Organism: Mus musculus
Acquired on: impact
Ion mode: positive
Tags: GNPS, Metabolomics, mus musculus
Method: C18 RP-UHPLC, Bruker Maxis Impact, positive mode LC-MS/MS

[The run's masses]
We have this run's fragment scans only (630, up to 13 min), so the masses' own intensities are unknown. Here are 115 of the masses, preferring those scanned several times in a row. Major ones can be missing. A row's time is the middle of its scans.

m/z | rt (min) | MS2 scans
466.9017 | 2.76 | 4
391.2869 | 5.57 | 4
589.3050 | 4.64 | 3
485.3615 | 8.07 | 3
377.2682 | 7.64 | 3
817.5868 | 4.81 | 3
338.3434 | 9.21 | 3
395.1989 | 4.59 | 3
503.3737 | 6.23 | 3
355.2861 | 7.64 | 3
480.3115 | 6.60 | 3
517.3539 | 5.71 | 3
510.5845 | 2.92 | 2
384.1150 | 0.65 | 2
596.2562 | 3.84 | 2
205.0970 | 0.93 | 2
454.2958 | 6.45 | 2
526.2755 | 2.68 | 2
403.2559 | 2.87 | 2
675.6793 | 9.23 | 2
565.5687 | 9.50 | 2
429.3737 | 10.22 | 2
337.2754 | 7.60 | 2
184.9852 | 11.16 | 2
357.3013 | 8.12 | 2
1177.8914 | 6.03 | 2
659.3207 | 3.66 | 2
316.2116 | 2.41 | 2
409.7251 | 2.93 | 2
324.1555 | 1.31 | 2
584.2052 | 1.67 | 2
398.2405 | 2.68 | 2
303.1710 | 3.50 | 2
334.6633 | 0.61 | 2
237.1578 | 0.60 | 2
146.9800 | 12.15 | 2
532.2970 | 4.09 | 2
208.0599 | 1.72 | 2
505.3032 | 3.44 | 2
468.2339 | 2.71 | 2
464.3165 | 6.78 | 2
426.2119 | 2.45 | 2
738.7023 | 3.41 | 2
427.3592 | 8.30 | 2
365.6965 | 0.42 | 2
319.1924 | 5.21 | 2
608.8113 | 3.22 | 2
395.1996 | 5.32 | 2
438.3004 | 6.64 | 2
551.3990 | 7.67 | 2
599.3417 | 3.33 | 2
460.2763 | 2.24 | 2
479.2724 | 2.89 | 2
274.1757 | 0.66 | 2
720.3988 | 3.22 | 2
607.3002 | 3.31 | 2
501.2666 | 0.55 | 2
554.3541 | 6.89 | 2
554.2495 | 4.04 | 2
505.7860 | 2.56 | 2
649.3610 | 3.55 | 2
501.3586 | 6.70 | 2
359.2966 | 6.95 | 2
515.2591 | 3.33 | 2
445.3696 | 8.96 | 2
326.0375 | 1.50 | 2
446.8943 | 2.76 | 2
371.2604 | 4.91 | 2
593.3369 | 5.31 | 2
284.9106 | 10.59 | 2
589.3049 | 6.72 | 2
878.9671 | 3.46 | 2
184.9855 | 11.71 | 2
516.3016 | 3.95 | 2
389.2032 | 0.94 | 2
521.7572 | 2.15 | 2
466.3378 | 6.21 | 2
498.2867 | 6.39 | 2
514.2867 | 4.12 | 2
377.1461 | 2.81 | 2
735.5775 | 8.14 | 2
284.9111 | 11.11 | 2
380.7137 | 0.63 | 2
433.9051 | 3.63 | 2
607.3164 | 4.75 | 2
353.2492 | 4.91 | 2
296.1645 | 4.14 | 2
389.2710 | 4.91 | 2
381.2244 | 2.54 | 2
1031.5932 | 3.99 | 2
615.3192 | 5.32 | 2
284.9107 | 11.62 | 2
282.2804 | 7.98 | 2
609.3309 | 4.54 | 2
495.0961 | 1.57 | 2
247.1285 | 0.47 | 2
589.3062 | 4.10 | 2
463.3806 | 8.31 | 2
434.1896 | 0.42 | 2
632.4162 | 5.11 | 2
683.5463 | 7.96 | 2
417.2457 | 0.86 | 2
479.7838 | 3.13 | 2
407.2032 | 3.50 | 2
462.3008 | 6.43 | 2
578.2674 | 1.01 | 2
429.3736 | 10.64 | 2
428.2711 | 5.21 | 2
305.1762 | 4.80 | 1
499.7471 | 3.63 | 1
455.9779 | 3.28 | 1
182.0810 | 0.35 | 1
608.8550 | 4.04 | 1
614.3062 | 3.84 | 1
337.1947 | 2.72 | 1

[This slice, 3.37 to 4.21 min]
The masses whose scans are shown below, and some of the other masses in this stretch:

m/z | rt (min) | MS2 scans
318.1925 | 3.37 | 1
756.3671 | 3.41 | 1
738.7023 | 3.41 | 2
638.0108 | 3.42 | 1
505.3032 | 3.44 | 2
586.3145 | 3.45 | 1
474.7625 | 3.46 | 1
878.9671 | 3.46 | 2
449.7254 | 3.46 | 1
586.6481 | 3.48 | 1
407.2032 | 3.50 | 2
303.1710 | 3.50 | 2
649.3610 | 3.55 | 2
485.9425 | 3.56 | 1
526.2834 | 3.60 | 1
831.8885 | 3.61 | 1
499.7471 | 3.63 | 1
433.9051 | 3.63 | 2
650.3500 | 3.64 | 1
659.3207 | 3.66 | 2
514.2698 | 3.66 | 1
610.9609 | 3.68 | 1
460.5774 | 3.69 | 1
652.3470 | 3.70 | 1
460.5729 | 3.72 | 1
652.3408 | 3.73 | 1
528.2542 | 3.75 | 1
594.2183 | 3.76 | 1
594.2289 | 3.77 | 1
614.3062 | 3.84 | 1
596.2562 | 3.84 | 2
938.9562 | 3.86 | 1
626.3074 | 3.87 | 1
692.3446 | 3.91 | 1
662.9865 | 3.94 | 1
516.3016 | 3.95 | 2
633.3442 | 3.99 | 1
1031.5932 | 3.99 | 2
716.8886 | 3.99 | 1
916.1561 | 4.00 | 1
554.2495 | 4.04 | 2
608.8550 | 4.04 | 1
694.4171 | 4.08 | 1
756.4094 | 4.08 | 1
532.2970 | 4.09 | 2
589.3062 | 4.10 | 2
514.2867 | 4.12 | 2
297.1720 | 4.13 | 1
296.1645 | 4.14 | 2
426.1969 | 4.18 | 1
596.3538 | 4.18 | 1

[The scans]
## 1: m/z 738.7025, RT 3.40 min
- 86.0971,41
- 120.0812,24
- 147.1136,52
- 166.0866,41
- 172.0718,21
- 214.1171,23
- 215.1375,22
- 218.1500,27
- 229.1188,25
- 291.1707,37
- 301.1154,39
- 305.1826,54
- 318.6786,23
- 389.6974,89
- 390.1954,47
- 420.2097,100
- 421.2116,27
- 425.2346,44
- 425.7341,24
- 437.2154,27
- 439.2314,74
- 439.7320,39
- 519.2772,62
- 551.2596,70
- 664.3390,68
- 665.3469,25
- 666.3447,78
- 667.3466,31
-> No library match. No confident formula. By mass alone: 120.0812 C8H10N+, 86.0971 C5H12N+.

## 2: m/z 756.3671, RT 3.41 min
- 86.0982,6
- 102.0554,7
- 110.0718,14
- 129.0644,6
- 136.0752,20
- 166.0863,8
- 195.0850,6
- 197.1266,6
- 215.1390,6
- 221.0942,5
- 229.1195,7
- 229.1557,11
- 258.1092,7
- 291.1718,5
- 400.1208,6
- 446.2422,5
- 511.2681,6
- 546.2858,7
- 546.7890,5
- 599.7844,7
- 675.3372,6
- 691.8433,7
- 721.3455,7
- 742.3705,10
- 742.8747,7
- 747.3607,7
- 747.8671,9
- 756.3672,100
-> Formula C41H47F2N7O5 ([M+H]+), rings plus double bonds: 21. No structure assigned.
Assigned peaks:
- 102.0554: C4H8NO2+
- 197.1266: C8H15N5O+•
- 215.1390: C10H19N2O3+
- 229.1557: C11H21N2O3+
- 756.3672: C41H48F2N7O5+ precursor

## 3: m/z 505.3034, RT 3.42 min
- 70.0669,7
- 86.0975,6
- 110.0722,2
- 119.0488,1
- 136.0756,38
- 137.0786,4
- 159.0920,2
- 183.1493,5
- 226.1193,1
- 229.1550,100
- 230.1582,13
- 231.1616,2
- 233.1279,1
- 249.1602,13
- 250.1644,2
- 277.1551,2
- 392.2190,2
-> Tentatively CCC(C)C(NC(=O)C1CCCN1C(=O)C(NC(=O)C(N)Cc1ccc(O)cc1)C(C)CC)C(=O)O or a related isomer (C26H40N4O6, [M+H]+).
Assigned peaks:
- 86.0975: C5H12N+
- 136.0756: C8H10NO+
- 183.1493: C10H19N2O+
- 229.1550: C11H21N2O3+
- 249.1602: C14H21N2O2+

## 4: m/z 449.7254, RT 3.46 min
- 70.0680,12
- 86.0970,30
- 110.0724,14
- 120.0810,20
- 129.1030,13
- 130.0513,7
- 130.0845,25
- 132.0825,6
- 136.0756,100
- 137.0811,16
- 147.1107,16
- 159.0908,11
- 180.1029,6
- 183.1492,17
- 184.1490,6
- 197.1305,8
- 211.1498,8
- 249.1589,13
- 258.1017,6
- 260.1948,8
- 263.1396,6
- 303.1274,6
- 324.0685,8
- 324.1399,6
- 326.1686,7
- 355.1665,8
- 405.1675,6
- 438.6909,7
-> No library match. No confident formula. By mass alone: 129.1030 C6H13N2O+, 120.0810 C8H10N+, 86.0970 C5H12N+.

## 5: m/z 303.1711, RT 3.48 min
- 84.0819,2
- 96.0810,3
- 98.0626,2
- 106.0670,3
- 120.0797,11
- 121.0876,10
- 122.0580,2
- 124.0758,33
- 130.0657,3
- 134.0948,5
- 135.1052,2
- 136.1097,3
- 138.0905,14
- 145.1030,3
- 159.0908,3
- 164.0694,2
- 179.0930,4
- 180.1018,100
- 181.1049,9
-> Ion formula C17H23N2O3+; adduct and structure open. This scan alone may not settle the call.
Assigned peaks:
- 124.0758: C7H10NO+
- 180.1018: C10H14NO2+

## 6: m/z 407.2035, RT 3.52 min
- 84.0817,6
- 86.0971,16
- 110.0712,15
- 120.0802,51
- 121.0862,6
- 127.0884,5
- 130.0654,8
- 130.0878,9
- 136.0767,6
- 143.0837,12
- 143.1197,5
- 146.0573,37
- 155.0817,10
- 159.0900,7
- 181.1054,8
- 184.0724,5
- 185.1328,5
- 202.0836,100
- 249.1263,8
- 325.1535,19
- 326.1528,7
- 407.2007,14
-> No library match. No confident formula. By mass alone: 136.0767 C8H10NO+, 130.0654 C9H8N+, 110.0712 C5H8N3+, 86.0971 C5H12N+, 84.0817 C5H10N+.

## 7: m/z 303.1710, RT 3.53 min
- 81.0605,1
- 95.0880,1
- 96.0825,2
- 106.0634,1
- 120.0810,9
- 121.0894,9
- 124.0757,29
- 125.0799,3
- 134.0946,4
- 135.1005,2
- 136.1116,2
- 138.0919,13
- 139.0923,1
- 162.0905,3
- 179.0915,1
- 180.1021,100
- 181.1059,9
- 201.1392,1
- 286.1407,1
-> Best ion formula, uncertain: C17H23N2O3+.
Assigned peaks:
- 120.0810: C8H10N+
- 124.0757: C7H10NO+
- 138.0919: C8H12NO+
- 180.1021: C10H14NO2+

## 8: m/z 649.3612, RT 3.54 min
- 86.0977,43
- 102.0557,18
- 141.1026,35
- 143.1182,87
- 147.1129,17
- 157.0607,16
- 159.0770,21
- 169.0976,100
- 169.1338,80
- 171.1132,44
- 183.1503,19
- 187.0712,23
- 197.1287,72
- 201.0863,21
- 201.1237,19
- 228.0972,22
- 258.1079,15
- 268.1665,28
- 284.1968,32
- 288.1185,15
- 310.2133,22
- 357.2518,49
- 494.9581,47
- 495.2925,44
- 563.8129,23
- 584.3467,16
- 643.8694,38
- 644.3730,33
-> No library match. No confident formula. By mass alone: 157.0607 C6H9N2O3+, 147.1129 C6H15N2O2+, 102.0557 C4H8NO2+, 86.0977 C5H12N+.

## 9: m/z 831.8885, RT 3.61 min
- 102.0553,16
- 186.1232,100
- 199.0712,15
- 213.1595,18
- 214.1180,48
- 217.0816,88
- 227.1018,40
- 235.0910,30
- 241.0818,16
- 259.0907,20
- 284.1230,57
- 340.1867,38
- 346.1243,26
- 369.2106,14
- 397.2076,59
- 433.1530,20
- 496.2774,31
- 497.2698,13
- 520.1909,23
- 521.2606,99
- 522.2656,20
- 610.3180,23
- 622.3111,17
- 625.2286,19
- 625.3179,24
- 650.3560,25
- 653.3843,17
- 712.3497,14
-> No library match. No confident formula. By mass alone: 102.0553 C4H8NO2+.

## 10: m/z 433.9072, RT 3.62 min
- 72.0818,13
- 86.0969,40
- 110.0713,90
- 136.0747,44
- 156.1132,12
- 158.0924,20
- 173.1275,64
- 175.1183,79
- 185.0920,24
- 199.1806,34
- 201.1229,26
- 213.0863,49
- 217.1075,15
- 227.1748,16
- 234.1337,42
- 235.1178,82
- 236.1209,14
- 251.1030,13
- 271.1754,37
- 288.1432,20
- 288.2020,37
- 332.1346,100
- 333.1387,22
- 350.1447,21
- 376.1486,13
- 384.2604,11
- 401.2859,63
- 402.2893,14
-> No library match. No confident formula. By mass alone: 158.0924 C6H12N3O2+, 156.1132 C7H14N3O+, 86.0969 C5H12N+, 72.0818 C4H10N+.

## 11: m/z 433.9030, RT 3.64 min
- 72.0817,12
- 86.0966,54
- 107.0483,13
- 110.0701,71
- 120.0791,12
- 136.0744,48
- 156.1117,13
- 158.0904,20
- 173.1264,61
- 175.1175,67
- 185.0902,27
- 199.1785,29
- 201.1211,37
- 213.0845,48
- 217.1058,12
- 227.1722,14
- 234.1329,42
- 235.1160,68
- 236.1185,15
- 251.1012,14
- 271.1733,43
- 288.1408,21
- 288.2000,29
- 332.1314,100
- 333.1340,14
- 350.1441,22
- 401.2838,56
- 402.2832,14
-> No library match. No confident formula. By mass alone: 86.0966 C5H12N+, 72.0817 C4H10N+.

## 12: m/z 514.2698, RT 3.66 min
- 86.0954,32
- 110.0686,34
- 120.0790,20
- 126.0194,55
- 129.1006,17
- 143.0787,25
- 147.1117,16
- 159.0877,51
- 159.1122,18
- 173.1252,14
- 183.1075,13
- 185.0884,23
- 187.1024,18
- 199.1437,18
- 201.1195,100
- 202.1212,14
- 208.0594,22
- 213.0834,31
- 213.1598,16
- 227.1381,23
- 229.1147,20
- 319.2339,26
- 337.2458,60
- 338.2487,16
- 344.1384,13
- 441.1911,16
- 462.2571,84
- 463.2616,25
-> Best ion formula, uncertain: C26H36N5O6+. Another ion of the same compound would help confirm this.

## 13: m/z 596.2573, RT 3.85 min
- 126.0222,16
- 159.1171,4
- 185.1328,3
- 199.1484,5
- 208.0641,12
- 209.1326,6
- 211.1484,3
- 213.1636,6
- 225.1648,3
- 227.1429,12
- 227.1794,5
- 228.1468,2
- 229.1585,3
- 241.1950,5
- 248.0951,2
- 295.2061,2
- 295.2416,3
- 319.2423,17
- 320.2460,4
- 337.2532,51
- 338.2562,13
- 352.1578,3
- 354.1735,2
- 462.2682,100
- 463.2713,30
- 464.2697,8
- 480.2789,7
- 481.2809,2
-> Tentatively 3-Sulfocholyltaurine, CC(CCC(=O)NCCS(=O)(=O)O)C1CCC2C3C(O)CC4CC(OS(=O)(=O)O)CCC4(C)C3CC(O)C12C or a related isomer (C26H45NO10S2, [M+H]+). Class: Steroids and steroid derivatives.
Assigned peaks:
- 126.0222: C2H8NO3S+
- 199.1484: C15H19+
- 208.0641: C7H14NO4S+
- 209.1326: C16H17+
- 213.1636: C16H21+
- 227.1429: C16H19O+
- 227.1794: C17H23+
- 241.1950: C18H25+
- 319.2423: C24H31+
- 337.2532: C24H33O+
- 462.2682: C22H40NO9+
- 464.2697: C22H42NO7S+
- 480.2789: C22H42NO10+
Ranked candidates for C26H45NO10S2 [M+H]+:
- 3-Sulfocholyltaurine, CC(CCC(=O)NCCS(=O)(=O)O)C1CCC2C3C(O)CC4CC(OS(=O)(=O)O)CCC4(C)C3CC(O)C12C, p=40%
- CC(CCC(=O)NCCS(=O)(=O)O)C1CCC2C3C(OS(=O)(=O)O)CC4CC(O)CCC4(C)C3CC(O)C12C, p=13%
- CC(CCC(=O)NCCS(=O)(=O)O)C1CCC2C3C(OS(=O)(=O)O)C(O)C4CC(O)CCC4(C)C3CCC12C, p=6%
- not listed, p=41%

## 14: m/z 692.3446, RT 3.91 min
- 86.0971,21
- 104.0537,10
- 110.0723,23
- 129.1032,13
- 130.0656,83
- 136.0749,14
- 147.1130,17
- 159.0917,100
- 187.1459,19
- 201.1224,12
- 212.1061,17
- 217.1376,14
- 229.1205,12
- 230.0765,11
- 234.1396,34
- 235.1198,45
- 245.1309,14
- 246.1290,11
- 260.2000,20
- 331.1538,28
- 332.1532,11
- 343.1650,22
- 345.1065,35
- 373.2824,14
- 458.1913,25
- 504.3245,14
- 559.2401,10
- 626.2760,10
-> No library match. No confident formula. By mass alone: 159.0917 C10H11N2+, 147.1130 C6H15N2O2+, 130.0656 C9H8N+, 129.1032 C6H13N2O+, 86.0971 C5H12N+.

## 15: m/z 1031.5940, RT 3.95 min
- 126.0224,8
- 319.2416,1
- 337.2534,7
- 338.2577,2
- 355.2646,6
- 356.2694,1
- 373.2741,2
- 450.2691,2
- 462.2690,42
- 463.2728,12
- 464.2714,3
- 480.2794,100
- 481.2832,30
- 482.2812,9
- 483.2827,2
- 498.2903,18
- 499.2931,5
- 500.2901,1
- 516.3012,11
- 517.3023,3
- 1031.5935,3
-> Ion formula C52H91N2O14S2+; adduct and structure open. Class: Steroids and steroid derivatives.
Assigned peaks:
- 126.0224: C2H8NO3S+
- 355.2646: C24H35O2+
- 1031.5935: C52H91N2O14S2+ precursor

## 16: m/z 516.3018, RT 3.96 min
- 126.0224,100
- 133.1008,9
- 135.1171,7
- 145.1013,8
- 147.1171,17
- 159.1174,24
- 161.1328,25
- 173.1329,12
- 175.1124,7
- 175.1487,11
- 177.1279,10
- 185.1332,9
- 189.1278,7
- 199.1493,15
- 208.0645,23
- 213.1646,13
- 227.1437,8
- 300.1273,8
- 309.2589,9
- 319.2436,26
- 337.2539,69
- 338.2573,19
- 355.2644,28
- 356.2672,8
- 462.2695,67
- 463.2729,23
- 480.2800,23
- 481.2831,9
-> C26H46NO7S+; most likely C26H45NO7S as [M+H]+. No structure assigned.
Assigned peaks:
- 126.0224: C2H8NO3S+
- 133.1008: C10H13+
- 135.1171: C10H15+
- 145.1013: C11H13+
- 147.1171: C11H15+
- 159.1174: C12H15+
- 161.1328: C12H17+
- 173.1329: C13H17+
- 175.1124: C12H15O+
- 175.1487: C13H19+
- 177.1279: C12H17O+
- 185.1332: C14H17+
- 189.1278: C13H17O+
- 199.1493: C15H19+
- 208.0645: C7H14NO4S+
- 213.1646: C16H21+
- 227.1437: C16H19O+
- 300.1273: C14H22NO4S+
- 309.2589: C23H33+
- 319.2436: C24H31+
- 337.2539: C24H33O+
- 355.2644: C24H35O2+
- 462.2695: C26H40NO4S+ (loss of 3 H2O)
- 480.2800: C26H42NO5S+ (loss of 2 H2O)

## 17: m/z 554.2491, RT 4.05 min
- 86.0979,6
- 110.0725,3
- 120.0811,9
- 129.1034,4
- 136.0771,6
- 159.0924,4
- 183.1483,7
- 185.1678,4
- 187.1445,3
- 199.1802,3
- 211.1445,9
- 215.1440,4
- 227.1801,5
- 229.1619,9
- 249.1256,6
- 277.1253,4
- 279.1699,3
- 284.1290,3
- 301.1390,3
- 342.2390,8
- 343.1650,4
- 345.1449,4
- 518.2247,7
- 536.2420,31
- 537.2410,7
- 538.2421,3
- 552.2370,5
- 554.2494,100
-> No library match. Formula candidates: C28H31F3N7O2+, score 0.73; C27H37N3NaO8+, score 0.19; C27H35F3N3O6+, score 0.08. The first would be C28H30F3N7O2 as [M+H]+. If C28H31F3N7O2+: fragment formulas: 536.2420 C28H29F3N7O+, 342.2390 C18H28N7+, 284.1290 C10H15FN7O2+, 277.1253 C14H15F2N4+, 249.1256 C11H14FN6+, 229.1619 C13H22FO2+, 211.1445 C11H19N2O2+, 199.1802 C11H23N2O+, 187.1445 C9H19N2O2+, 129.1034 C6H13N2O+, 120.0811 C8H10N+. Losses from the precursor: 2 H2O to 518.2247.

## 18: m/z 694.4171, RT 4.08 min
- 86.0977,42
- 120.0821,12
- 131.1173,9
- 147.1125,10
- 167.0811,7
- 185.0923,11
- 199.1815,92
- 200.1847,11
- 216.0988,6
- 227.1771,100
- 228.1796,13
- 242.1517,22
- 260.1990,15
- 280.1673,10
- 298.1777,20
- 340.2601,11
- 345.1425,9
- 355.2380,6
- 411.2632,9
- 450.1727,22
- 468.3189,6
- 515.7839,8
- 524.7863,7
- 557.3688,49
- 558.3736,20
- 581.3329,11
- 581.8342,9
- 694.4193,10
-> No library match. No confident formula. By mass alone: 147.1125 C6H15N2O2+, 120.0821 C8H10N+, 86.0977 C5H12N+.

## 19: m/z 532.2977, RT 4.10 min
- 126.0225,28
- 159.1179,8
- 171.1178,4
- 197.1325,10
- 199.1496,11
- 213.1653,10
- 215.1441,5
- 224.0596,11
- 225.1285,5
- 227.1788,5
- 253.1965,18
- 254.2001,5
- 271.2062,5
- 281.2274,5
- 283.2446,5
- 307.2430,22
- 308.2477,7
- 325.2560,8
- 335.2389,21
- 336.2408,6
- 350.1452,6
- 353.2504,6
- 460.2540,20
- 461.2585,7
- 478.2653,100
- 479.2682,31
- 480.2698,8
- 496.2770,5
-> Level 3: related to the [M+H]+ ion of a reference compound, CC(CCC(O)C(C)C(=O)NCCS(=O)(=O)O)C1CCC2C3C(O)CC4CC(O)CCC4(C)C3CC(O)C12C, with -C3H6 (-42.0470 Da). (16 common, 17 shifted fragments) Formula C26H45NO8S, [M+H]+. Treat the relationship as a lead only.
Assigned peaks:
- 126.0225: C2H8NO3S+
- 159.1179: C12H15+
- 171.1178: C13H15+
- 197.1325: C15H17+
- 199.1496: C15H19+
- 213.1653: C16H21+
- 225.1285: C16H17O+
- 227.1788: C17H23+
- 253.1965: C19H25+
- 281.2274: C21H29+
- 307.2430: C23H31+
- 460.2540: C26H38NO4S+
- 478.2653: C26H40NO5S+ (loss of 3 H2O)
- 496.2770: C26H42NO6S+ (loss of 2 H2O)

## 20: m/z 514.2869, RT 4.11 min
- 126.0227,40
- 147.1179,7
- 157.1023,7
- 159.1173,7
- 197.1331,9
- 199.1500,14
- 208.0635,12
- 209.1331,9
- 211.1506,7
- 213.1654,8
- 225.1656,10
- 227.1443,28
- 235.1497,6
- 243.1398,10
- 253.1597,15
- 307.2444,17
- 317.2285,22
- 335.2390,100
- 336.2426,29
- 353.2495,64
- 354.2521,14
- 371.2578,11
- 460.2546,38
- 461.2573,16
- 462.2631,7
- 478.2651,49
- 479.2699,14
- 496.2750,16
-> Elutes with scan 19, and together they fit one molecule, C26H45NO8S, as [M+H]+ there and [M+H-H2O]+ here. Without that clue: [M+H]+ of C26H43NO7S; best candidate, uncertain: 7-oxo-taurodeoxycholate, CC(CCC(=O)NCCS(=O)(=O)O)C1CCC2C3C(=O)CC4CC(O)CCC4(C)C3CC(O)C12C.
Assigned peaks:
- 126.0227: C2H8NO3S+
- 147.1179: C11H15+
- 157.1023: C12H13+
- 159.1173: C12H15+
- 197.1331: C15H17+
- 199.1500: C15H19+
- 208.0635: C7H14NO4S+
- 209.1331: C16H17+
- 213.1654: C16H21+
- 225.1656: C17H21+
- 227.1443: C16H19O+
- 235.1497: C18H19+
- 243.1398: C16H19O2+
- 253.1597: C18H21O+
- 371.2578: C24H35O3+
- 460.2546: C26H38NO4S+ (loss of 3 H2O)
- 478.2651: C26H40NO5S+ (loss of 2 H2O)
- 496.2750: C26H42NO6S+ (loss of H2O)
Ranked candidates for C26H43NO7S [M+H]+:
- 7-oxo-taurodeoxycholate, CC(CCC(=O)NCCS(=O)(=O)O)C1CCC2C3C(=O)CC4CC(O)CCC4(C)C3CC(O)C12C, p=70%
- not listed, p=30%

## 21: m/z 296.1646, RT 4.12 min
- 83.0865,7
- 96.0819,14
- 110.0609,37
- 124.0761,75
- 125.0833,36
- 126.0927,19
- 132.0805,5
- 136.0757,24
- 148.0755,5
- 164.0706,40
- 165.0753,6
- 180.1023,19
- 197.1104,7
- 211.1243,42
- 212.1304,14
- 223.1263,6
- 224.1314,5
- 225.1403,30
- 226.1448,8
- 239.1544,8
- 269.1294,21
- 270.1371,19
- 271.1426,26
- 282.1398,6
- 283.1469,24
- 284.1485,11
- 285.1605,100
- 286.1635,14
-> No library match. No confident formula. By mass alone: 132.0805 C9H10N+, 126.0927 C7H12NO+, 110.0609 C6H8NO+, 96.0819 C6H10N+, 83.0865 C6H11+.

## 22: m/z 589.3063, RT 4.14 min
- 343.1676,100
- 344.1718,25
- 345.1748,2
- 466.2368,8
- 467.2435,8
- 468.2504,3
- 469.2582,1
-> [M+H]+ of C33H40N4O6; best candidate, uncertain: C=CC1=C(C)C(CC2=NC(=Cc3[nH]c(CC4NC(=O)C(C)=C4CC)c(C)c3CCC(=O)O)C(CCC(=O)O)=C2C)NC1=O. Class: Tetrapyrroles and derivatives.
Assigned peaks:
- 343.1676: C19H23N2O4+
Ranked candidates for C33H40N4O6 [M+H]+:
- C=CC1=C(C)C(CC2=NC(=Cc3[nH]c(CC4NC(=O)C(C)=C4CC)c(C)c3CCC(=O)O)C(CCC(=O)O)=C2C)NC1=O, p=58%
- not listed, p=42%

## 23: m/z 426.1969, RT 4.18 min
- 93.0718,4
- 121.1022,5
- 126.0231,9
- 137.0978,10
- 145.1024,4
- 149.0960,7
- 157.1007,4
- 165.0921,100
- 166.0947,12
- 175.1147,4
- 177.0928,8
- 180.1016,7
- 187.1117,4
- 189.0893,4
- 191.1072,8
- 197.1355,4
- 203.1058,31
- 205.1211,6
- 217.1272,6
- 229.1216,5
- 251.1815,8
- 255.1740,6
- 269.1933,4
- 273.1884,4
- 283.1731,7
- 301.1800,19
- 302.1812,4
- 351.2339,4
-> Ion formula C21H32NO6S+; adduct and structure open.
Assigned peaks:
- 121.1022: C9H13+
- 126.0231: C2H8NO3S+
- 145.1024: C11H13+
- 149.0960: C10H13O+
- 165.0921: C10H13O2+
- 175.1147: C9H19OS+
- 180.1016: C10H14NO2+
- 191.1072: C12H15O2+
- 197.1355: C12H21S+
- 203.1058: C13H15O2+
- 217.1272: C11H21O2S+
- 229.1216: C15H17O2+
- 251.1815: C19H23+
- 255.1740: C18H23O+
- 269.1933: C16H29OS+
- 273.1884: C15H29O2S+
- 283.1731: C16H27O2S+
- 301.1800: C19H25O3+

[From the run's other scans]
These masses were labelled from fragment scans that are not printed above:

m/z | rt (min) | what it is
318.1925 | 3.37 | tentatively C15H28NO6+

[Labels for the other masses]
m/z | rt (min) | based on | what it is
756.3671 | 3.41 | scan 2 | probably C41H47F2N7O5 [M+H]+
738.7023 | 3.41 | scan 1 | not assigned
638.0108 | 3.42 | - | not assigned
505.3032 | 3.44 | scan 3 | tentatively CCC(C)C(NC(=O)C1CCCN1C(=O)C(NC(=O)C(N)Cc1ccc(O)cc1)C(C)CC)C(=O)O or an isomer, C26H40N4O6 [M+H]+
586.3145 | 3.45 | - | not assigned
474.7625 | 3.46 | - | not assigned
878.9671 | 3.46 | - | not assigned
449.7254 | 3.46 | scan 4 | not assigned
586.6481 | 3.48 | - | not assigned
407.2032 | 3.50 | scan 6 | not assigned
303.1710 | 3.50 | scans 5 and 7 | probably C17H23N2O3+
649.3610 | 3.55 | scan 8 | not assigned
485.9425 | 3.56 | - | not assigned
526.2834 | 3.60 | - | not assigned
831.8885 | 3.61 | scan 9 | not assigned
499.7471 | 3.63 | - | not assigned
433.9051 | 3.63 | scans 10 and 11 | not assigned
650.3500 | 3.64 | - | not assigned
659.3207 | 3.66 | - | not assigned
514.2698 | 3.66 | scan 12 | tentatively C26H36N5O6+
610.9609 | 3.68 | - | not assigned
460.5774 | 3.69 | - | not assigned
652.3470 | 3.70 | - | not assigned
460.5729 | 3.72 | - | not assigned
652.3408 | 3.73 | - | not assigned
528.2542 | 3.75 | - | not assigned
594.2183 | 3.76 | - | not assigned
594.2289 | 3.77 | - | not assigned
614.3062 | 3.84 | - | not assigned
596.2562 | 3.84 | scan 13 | tentatively 3-Sulfocholyltaurine or an isomer, C26H45NO10S2 [M+H]+
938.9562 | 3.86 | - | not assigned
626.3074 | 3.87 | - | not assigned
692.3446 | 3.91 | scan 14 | not assigned
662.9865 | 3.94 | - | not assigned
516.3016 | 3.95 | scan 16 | probably C26H45NO7S [M+H]+
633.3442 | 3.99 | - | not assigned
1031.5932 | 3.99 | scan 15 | C52H91N2O14S2+
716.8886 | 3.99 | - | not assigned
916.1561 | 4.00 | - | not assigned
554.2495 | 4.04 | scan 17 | not assigned
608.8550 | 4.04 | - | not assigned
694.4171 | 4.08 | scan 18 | not assigned
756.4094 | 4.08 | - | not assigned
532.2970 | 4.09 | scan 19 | probably C26H45NO8S [M+H]+
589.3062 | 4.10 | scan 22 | tentatively C=CC1=C(C)C(CC2=NC(=Cc3[nH]c(CC4NC(=O)C(C)=C4CC)c(C)c3CCC(=O)O)C(CCC(=O)O)=C2C)NC1=O, C33H40N4O6 [M+H]+
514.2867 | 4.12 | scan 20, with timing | tentatively 7-oxo-taurodeoxycholate, C26H43NO7S [M+H]+, though it may just be [M+H-H2O]+ of the molecule that gives 532.2970 (C26H45NO8S)
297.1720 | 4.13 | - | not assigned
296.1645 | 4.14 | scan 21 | not assigned
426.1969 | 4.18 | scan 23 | C21H32NO6S+
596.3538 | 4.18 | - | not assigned